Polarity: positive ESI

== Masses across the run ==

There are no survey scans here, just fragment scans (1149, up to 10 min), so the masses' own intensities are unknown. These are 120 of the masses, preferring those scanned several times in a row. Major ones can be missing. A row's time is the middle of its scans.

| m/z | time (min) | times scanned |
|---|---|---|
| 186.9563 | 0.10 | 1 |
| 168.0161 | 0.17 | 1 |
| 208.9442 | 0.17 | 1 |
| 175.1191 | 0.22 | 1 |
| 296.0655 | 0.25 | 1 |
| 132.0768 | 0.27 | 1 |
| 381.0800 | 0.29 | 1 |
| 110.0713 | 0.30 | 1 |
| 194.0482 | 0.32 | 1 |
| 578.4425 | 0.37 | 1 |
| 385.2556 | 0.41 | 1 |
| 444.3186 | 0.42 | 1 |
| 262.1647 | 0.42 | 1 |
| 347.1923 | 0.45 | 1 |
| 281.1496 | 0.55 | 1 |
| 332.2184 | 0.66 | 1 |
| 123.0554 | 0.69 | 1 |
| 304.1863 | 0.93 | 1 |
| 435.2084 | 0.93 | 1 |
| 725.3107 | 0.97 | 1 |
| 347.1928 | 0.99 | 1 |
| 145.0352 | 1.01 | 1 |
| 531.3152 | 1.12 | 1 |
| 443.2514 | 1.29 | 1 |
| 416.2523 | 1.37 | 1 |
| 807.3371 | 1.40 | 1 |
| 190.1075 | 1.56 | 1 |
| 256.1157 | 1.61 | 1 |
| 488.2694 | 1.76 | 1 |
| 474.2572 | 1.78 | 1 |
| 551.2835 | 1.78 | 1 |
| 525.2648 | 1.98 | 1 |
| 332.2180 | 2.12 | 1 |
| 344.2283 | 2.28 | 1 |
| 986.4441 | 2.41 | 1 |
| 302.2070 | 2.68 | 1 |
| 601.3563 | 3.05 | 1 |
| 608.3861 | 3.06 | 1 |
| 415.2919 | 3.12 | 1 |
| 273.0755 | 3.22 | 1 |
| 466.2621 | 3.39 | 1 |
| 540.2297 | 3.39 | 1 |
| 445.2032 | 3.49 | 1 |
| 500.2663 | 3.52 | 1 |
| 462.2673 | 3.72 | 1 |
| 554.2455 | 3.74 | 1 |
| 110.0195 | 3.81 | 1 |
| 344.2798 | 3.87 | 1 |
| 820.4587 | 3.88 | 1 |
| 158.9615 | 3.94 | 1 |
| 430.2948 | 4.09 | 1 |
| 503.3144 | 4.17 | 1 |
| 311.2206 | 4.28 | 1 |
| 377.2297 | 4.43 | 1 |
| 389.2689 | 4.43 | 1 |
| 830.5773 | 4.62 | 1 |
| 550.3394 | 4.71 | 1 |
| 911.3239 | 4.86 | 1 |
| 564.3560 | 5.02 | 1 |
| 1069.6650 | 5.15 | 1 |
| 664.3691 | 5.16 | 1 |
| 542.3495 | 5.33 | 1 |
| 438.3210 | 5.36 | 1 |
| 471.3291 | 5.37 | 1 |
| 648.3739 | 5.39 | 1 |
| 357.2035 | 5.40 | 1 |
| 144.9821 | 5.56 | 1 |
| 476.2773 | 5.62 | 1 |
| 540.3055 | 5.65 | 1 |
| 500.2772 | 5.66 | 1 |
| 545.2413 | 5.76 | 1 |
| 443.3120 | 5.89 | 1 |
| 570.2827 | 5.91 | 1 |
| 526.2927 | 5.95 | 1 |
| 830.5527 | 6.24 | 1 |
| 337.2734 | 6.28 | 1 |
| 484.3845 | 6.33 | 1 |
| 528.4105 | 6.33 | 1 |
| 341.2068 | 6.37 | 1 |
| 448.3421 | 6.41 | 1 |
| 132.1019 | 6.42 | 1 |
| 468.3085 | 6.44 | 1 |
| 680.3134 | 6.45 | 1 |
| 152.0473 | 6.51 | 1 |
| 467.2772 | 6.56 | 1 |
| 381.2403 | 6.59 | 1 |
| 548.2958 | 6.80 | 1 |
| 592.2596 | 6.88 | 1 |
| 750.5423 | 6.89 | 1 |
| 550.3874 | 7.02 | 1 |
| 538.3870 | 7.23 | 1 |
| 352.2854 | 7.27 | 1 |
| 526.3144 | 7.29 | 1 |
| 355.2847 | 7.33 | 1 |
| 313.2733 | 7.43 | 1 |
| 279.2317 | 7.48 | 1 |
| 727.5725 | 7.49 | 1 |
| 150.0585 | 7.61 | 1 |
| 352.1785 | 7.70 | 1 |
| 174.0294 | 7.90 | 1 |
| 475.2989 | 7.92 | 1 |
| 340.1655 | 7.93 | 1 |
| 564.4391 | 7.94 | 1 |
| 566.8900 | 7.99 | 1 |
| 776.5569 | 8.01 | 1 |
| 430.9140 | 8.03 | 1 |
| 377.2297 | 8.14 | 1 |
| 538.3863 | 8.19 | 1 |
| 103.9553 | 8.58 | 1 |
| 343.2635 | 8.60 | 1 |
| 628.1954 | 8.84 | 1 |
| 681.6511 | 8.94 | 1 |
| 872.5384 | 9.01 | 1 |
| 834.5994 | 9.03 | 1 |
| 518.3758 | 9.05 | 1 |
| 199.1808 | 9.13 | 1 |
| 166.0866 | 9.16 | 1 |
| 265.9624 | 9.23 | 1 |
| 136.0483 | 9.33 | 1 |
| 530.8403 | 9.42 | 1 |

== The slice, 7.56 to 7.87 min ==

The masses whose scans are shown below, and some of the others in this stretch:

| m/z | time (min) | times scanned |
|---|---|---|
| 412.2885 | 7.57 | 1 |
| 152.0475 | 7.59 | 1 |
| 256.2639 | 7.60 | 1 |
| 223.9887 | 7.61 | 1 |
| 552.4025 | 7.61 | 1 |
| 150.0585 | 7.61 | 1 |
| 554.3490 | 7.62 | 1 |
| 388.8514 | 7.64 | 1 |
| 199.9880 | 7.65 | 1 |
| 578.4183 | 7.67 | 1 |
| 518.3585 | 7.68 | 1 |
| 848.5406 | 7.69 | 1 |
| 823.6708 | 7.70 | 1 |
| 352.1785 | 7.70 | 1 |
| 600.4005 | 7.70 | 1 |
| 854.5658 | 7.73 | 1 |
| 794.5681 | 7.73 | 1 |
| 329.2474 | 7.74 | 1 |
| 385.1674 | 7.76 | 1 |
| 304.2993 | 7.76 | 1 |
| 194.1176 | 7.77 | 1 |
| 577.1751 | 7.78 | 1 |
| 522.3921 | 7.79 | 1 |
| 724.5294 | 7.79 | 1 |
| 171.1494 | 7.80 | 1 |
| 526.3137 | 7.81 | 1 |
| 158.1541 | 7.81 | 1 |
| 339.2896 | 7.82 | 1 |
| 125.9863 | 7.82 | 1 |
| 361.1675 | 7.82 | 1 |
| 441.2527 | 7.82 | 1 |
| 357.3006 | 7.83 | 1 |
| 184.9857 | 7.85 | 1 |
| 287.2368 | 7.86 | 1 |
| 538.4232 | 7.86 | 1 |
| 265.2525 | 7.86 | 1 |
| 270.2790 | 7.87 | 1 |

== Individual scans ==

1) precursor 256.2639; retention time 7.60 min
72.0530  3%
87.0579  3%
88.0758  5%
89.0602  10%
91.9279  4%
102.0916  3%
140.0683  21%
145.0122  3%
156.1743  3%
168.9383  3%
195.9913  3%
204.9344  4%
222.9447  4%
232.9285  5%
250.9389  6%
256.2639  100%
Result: Ion formula C16H34NO+; adduct and structure open. This scan alone may not settle the call.

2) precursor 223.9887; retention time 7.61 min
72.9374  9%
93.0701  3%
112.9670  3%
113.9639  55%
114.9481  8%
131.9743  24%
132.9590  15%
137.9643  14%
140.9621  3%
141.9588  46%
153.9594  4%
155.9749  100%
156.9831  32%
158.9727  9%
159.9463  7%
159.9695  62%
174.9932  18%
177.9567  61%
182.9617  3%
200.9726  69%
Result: Likely inorganic or metal-containing ion.

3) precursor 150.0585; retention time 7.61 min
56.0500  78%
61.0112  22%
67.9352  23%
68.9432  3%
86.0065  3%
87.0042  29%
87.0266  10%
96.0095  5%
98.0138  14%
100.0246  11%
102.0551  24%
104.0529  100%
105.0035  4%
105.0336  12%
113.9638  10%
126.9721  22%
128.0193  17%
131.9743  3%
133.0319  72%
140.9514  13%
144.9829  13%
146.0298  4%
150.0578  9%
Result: Ion formula C5H12NO2S+; adduct and structure open. Class: Carboxylic acids and derivatives. May be an in-source fragment.
Assigned peaks: m/z 150.0578 C5H12NO2S+ (precursor) | m/z 133.0319 C5H9O2S+ (loss of NH3) | m/z 104.0529 C4H10NS+ (loss of CH2O2) | m/z 102.0551 C4H8NO2+ (loss of CH4S) | m/z 87.0266 C4H7S+ (loss of CH5NO2) | m/z 61.0112 C2H5S+ (loss of C3H7NO2) | m/z 56.0500 C3H6N+ (loss of C2H6O2S)

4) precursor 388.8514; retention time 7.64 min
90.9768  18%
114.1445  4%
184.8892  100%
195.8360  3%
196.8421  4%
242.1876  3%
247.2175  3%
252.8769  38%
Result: Likely inorganic or metal-containing ion.

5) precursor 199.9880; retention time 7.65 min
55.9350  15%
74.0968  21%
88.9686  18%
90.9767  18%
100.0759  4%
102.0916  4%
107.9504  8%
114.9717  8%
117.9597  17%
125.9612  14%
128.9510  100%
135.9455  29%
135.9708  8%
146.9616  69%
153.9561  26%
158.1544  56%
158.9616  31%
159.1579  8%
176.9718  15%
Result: Likely iron adduct ion: FeC5H8N2O3+.

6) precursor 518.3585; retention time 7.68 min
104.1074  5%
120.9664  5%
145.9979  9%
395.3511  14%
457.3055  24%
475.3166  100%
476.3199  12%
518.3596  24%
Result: Probably LPE O-20:0, C25H54NO6P, as [M+Na]+.
Assigned peaks: m/z 518.3596 C25H54NNaO6P+ (precursor) | m/z 475.3166 C23H49NaO6P+ (loss of C2H5N) | m/z 457.3055 C23H47NaO5P+ (loss of C2H7NO) | m/z 395.3511 C23H48NaO3+ (loss of C2H6NO3P) | m/z 145.9979 C2H6NNaO3P+ | m/z 104.1074 C5H14NO+

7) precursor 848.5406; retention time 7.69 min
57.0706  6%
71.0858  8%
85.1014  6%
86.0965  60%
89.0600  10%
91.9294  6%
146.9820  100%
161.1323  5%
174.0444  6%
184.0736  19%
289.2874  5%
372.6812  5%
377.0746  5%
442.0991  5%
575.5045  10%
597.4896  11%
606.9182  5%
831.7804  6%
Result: Small ions: 89.0600 C4H9O2+, 86.0965 C5H12N+, 85.1014 C6H13+, 71.0858 C5H11+, 57.0706 C4H9+.

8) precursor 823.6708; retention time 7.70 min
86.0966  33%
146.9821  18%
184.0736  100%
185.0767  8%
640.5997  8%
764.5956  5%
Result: Best ion formula, uncertain: C46H93N2NaO6P+.
Assigned peaks: m/z 764.5956 C43H84NNaO6P+ (loss of C3H9N) | m/z 640.5997 C41H79NNaO2+ (loss of C5H14NO4P) | m/z 146.9821 C2H5NaO4P+ | m/z 86.0966 C5H12N+

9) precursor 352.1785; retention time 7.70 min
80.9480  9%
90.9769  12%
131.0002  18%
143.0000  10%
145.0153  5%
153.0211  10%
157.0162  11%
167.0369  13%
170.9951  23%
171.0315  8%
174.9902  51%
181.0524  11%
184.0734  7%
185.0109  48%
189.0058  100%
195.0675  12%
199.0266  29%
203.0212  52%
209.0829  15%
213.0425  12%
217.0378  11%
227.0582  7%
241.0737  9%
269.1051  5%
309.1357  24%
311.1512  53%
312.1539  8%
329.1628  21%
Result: Likely metal adduct ion.

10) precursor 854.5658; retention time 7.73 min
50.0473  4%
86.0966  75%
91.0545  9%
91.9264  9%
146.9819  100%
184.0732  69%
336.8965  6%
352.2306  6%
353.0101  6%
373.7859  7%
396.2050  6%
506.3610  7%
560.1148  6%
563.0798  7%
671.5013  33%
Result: A weak lead: PC 40:7, C48H82NO8P, [M+Na]+.
Assigned peaks: m/z 146.9819 C2H5NaO4P+ | m/z 91.0545 C7H7+ | m/z 86.0966 C5H12N+

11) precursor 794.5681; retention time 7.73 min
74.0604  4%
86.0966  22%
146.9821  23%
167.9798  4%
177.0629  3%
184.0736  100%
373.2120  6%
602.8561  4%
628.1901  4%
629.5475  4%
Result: Best ion formula, uncertain: C45H81NO8P+.
Assigned peaks: m/z 184.0736 C5H15NO4P+ | m/z 86.0966 C5H12N+

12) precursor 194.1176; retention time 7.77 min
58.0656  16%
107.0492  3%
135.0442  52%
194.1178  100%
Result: [M]+ of C11H16NO2; best candidate, uncertain: (4-carboxyphenyl)methyl-trimethylazanium, C[N+](C)(C)Cc1ccc(C(=O)O)cc1.
Structure candidates for C11H16NO2 [M]+, most likely first: (4-carboxyphenyl)methyl-trimethylazanium, C[N+](C)(C)Cc1ccc(C(=O)O)cc1: 58% | (3-carboxyphenyl)methyl-trimethylazanium, C[N+](C)(C)Cc1cccc(C(=O)O)c1: 6% | none of these: 36%
Assigned peaks: m/z 194.1178 C11H16NO2+ (precursor) | m/z 135.0442 C8H7O2+ (loss of C3H9N) | m/z 107.0492 C7H7O+ (loss of C4H9NO) | m/z 58.0656 C3H8N+ (loss of C8H8O2)

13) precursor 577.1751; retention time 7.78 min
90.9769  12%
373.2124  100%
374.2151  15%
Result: Formula candidates: C27H34N2O8PS+, score 0.09.

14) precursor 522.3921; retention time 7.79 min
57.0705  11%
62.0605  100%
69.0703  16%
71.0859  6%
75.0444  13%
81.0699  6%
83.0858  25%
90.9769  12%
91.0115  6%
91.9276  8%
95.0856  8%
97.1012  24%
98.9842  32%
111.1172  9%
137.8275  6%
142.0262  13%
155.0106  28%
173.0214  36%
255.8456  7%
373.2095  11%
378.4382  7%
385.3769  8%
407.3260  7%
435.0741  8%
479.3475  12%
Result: A weak lead: LPE O-22:1, C27H56NO6P, [M+H]+.
Assigned peaks: m/z 173.0214 C3H10O6P+ | m/z 155.0106 C3H8O5P+ | m/z 142.0262 C2H9NO4P+ | m/z 111.1172 C8H15+ | m/z 98.9842 H4O4P+ | m/z 97.1012 C7H13+ | m/z 95.0856 C7H11+ | m/z 83.0858 C6H11+ | m/z 81.0699 C6H9+ | m/z 75.0444 C3H7O2+ | m/z 71.0859 C5H11+ | m/z 69.0703 C5H9+ | m/z 62.0605 C2H8NO+ | m/z 57.0705 C4H9+

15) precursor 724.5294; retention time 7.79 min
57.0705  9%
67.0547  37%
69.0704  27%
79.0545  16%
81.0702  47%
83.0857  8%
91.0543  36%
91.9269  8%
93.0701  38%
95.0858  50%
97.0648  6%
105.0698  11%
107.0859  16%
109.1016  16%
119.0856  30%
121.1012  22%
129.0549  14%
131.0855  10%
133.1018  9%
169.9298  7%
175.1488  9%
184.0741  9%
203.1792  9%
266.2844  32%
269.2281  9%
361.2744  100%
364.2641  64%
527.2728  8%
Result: Ion formula C41H75NO7P+; adduct and structure open. Class: Glycerophospholipids.
Assigned peaks: m/z 364.2641 C25H34NO+ | m/z 361.2744 C23H37O3+ | m/z 266.2844 C18H36N+ | m/z 203.1792 C15H23+ | m/z 184.0741 C5H15NO4P+ | m/z 175.1488 C13H19+ | m/z 133.1018 C10H13+ | m/z 131.0855 C10H11+ | m/z 129.0549 C6H9O3+ | m/z 121.1012 C9H13+ | m/z 119.0856 C9H11+ | m/z 109.1016 C8H13+ | m/z 107.0859 C8H11+ | m/z 105.0698 C8H9+ | m/z 97.0648 C6H9O+ | m/z 95.0858 C7H11+ | m/z 93.0701 C7H9+ | m/z 91.0543 C7H7+ | m/z 83.0857 C6H11+ | m/z 81.0702 C6H9+ | m/z 79.0545 C6H7+ | m/z 69.0704 C5H9+ | m/z 67.0547 C5H7+ | m/z 57.0705 C4H9+

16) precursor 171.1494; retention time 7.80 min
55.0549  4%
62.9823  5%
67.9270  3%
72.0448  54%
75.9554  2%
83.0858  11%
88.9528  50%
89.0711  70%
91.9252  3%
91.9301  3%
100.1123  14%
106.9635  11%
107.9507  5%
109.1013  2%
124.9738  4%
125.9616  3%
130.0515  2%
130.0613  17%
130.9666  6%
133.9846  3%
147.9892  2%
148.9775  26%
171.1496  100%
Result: Ion C9H19N2O+, likely [M+H]+ of C9H18N2O; structure open.
Structure candidates for C9H18N2O [M+H]+, most likely first: 3-Cyclohexyl-1,1-dimethylurea, CN(C)C(=O)NC1CCCCC1: 32% | 1-Cyclohexyl-3-ethylurea, CCNC(=O)NC1CCCCC1: 4% | none of these: 64%
Assigned peaks: m/z 171.1496 C9H19N2O+ (precursor) | m/z 100.1123 C6H14N+ (loss of C3H5NO) | m/z 89.0711 C3H9N2O+ (loss of C6H10) | m/z 83.0858 C6H11+ (loss of C3H8N2O) | m/z 72.0448 C3H6NO+ (loss of C6H13N) | m/z 55.0549 C4H7+ (loss of C5H12N2O)

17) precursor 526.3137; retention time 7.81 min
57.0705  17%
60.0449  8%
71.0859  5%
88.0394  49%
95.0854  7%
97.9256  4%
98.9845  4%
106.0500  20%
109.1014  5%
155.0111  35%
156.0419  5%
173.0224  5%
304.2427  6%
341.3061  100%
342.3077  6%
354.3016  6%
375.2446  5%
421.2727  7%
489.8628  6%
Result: A weak lead: LPS 18:0, C24H48NO9P, [M+H]+.
Assigned peaks: m/z 421.2727 C21H42O6P+ (loss of C3H7NO3) | m/z 354.3016 C21H40NO3+ (loss of C3H9O6P) | m/z 341.3061 C21H41O3+ (loss of C3H8NO6P) | m/z 156.0419 C3H11NO4P+ | m/z 155.0111 C3H8O5P+ | m/z 109.1014 C8H13+ | m/z 106.0500 C3H8NO3+ | m/z 98.9845 H4O4P+ | m/z 95.0854 C7H11+ | m/z 88.0394 C3H6NO2+ | m/z 71.0859 C5H11+ | m/z 60.0449 C2H6NO+ | m/z 57.0705 C4H9+

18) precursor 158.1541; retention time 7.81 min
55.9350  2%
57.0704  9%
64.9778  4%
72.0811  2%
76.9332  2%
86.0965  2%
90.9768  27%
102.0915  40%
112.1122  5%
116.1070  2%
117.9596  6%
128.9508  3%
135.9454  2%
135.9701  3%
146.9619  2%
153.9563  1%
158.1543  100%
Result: Ion C9H20NO+, likely [M+H]+ of C9H19NO; structure open.
Assigned peaks: m/z 158.1543 C9H20NO+ (precursor) | m/z 112.1122 C7H14N+ (loss of C2H6O) | m/z 102.0915 C5H12NO+ (loss of C4H8) | m/z 86.0965 C5H12N+ (loss of C4H8O) | m/z 72.0811 C4H10N+ (loss of C5H10O) | m/z 57.0704 C4H9+ (loss of C5H11NO)

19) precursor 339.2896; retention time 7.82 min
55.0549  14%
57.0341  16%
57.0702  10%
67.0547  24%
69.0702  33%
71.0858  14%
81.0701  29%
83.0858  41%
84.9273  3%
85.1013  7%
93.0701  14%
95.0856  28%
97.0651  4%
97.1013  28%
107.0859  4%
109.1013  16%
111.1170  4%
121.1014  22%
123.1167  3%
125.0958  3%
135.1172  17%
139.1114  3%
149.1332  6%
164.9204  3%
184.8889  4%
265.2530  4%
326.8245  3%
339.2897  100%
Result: Ion formula C21H39O3+; adduct and structure open. Class: Glycerolipids.
Assigned peaks: m/z 339.2897 C21H39O3+ (precursor) | m/z 265.2530 C18H33O+ (loss of C3H6O2) | m/z 149.1332 C11H17+ (loss of C10H22O3) | m/z 139.1114 C9H15O+ | m/z 135.1172 C10H15+ | m/z 125.0958 C8H13O+ | m/z 123.1167 C9H15+ | m/z 121.1014 C9H13+ | m/z 111.1170 C8H15+ | m/z 109.1013 C8H13+ | m/z 107.0859 C8H11+ | m/z 97.1013 C7H13+ | m/z 97.0651 C6H9O+ | m/z 95.0856 C7H11+ | m/z 93.0701 C7H9+ | m/z 85.1013 C6H13+ | m/z 83.0858 C6H11+ | m/z 81.0701 C6H9+ | m/z 71.0858 C5H11+ | m/z 69.0702 C5H9+ | m/z 67.0547 C5H7+ | m/z 57.0702 C4H9+ | m/z 57.0341 C3H5O+ | m/z 55.0549 C4H7+

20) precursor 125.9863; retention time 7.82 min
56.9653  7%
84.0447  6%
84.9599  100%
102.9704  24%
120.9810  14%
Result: Likely calcium adduct ion: CaC3H4NO2+.

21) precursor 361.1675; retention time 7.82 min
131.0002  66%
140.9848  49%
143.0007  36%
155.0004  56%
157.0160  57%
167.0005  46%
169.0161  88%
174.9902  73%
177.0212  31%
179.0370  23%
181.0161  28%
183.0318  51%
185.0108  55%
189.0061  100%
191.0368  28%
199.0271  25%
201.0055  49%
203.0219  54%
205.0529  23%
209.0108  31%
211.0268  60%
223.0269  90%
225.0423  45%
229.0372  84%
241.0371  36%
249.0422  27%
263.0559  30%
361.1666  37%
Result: Likely nickel adduct ion: NiC17H35O2S+.

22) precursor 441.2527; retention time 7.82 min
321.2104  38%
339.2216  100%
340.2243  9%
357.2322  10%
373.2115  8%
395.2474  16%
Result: Precursor loses CH2O2 to 395.2474. Formula candidates: C21H37N4O4S+, score 0.26.

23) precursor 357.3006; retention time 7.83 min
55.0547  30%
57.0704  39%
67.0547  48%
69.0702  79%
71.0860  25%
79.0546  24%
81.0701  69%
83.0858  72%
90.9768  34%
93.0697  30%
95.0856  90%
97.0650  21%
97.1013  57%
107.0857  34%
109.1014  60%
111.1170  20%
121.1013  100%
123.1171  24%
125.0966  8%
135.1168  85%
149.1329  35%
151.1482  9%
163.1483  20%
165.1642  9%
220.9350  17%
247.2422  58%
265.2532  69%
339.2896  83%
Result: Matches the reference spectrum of MG 18:1: C21H40O4, ion [M+H]+. Compound class: monoacylglycerol.
Assigned peaks: m/z 339.2896 C21H39O3+ (loss of H2O) | m/z 265.2532 C18H33O+ (loss of C3H8O3) | m/z 247.2422 C18H31+ | m/z 165.1642 C12H21+ (loss of C9H20O4) | m/z 163.1483 C12H19+ | m/z 151.1482 C11H19+ | m/z 149.1329 C11H17+ | m/z 135.1168 C10H15+ | m/z 125.0966 C8H13O+ | m/z 123.1171 C9H15+ | m/z 121.1013 C9H13+ | m/z 111.1170 C8H15+ | m/z 109.1014 C8H13+ | m/z 107.0857 C8H11+ | m/z 97.1013 C7H13+ | m/z 97.0650 C6H9O+ | m/z 95.0856 C7H11+ | m/z 93.0697 C7H9+ | m/z 83.0858 C6H11+ | m/z 81.0701 C6H9+ | m/z 79.0546 C6H7+ | m/z 71.0860 C5H11+ | m/z 69.0702 C5H9+ | m/z 67.0547 C5H7+ | m/z 57.0704 C4H9+ | m/z 55.0547 C4H7+

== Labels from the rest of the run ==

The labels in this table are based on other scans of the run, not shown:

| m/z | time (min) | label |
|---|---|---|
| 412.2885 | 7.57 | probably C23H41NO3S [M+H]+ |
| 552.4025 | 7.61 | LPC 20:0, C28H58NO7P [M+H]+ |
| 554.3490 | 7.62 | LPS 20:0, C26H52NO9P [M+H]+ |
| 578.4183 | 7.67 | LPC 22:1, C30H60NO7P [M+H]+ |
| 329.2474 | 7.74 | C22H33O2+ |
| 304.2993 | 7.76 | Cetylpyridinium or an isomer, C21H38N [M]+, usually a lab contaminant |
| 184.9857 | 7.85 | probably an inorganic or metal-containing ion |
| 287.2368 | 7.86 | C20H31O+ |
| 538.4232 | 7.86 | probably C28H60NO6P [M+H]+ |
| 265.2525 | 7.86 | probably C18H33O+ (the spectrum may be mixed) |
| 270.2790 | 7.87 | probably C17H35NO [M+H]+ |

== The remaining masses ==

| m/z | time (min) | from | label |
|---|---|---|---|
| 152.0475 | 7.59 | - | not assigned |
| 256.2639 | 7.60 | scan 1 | probably C16H34NO+ |
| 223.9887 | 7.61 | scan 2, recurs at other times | probably an inorganic or metal-containing ion (perhaps background, or a peak's tail) |
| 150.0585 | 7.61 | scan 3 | C5H12NO2S+ |
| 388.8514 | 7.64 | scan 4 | probably an inorganic or metal-containing ion |
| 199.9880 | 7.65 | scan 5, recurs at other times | probably an iron adduct ion (perhaps background, or a peak's tail) |
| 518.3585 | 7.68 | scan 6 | likely LPE O-20:0, C25H54NO6P [M+Na]+ |
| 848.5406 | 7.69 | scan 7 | not assigned |
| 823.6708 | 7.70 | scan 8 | tentatively C46H93N2NaO6P+ |
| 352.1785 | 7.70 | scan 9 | probably a metal adduct ion |
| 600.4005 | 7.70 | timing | probably [M+Na]+ of the molecule that gives 578.4183 (LPC 22:1) |
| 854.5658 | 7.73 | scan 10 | tentatively PC 40:7, C48H82NO8P [M+Na]+ |
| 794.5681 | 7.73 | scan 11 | tentatively C45H81NO8P+ |
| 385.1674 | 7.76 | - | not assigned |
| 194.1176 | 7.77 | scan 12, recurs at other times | tentatively (4-carboxyphenyl)methyl-trimethylazanium, C11H16NO2 [M]+, usually a lab contaminant (perhaps background, or a peak's tail) |
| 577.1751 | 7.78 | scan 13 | not assigned |
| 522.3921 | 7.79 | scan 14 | tentatively LPE O-22:1, C27H56NO6P [M+H]+ |
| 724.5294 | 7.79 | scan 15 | C41H75NO7P+ |
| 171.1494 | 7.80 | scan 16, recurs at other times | probably C9H18N2O [M+H]+ (perhaps background, or a peak's tail) |
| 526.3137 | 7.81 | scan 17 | tentatively LPS 18:0, C24H48NO9P [M+H]+ |
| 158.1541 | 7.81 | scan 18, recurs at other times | probably C9H19NO [M+H]+ (perhaps background, or a peak's tail) |
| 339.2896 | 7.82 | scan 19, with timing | probably [M+H-H2O]+ of the molecule that gives 357.3006 (putatively MG 18:1) |
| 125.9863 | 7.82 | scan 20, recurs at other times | probably a calcium adduct ion (perhaps background, or a peak's tail) |
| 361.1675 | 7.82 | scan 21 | probably a nickel adduct ion |
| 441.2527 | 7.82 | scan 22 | not assigned |
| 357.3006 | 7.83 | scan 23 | putatively MG 18:1, C21H40O4 [M+H]+ |

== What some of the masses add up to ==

- At 7.67 min, 2 masses probably come from one molecule, LPC 22:1 (C30H60NO7P): 578.4183 [M+H]+ and 600.4005 [M+Na]+.
- At 7.83 min, 2 masses probably come from one molecule, putatively MG 18:1 (C21H40O4): 357.3006 [M+H]+ and 339.2896 [M+H-H2O]+.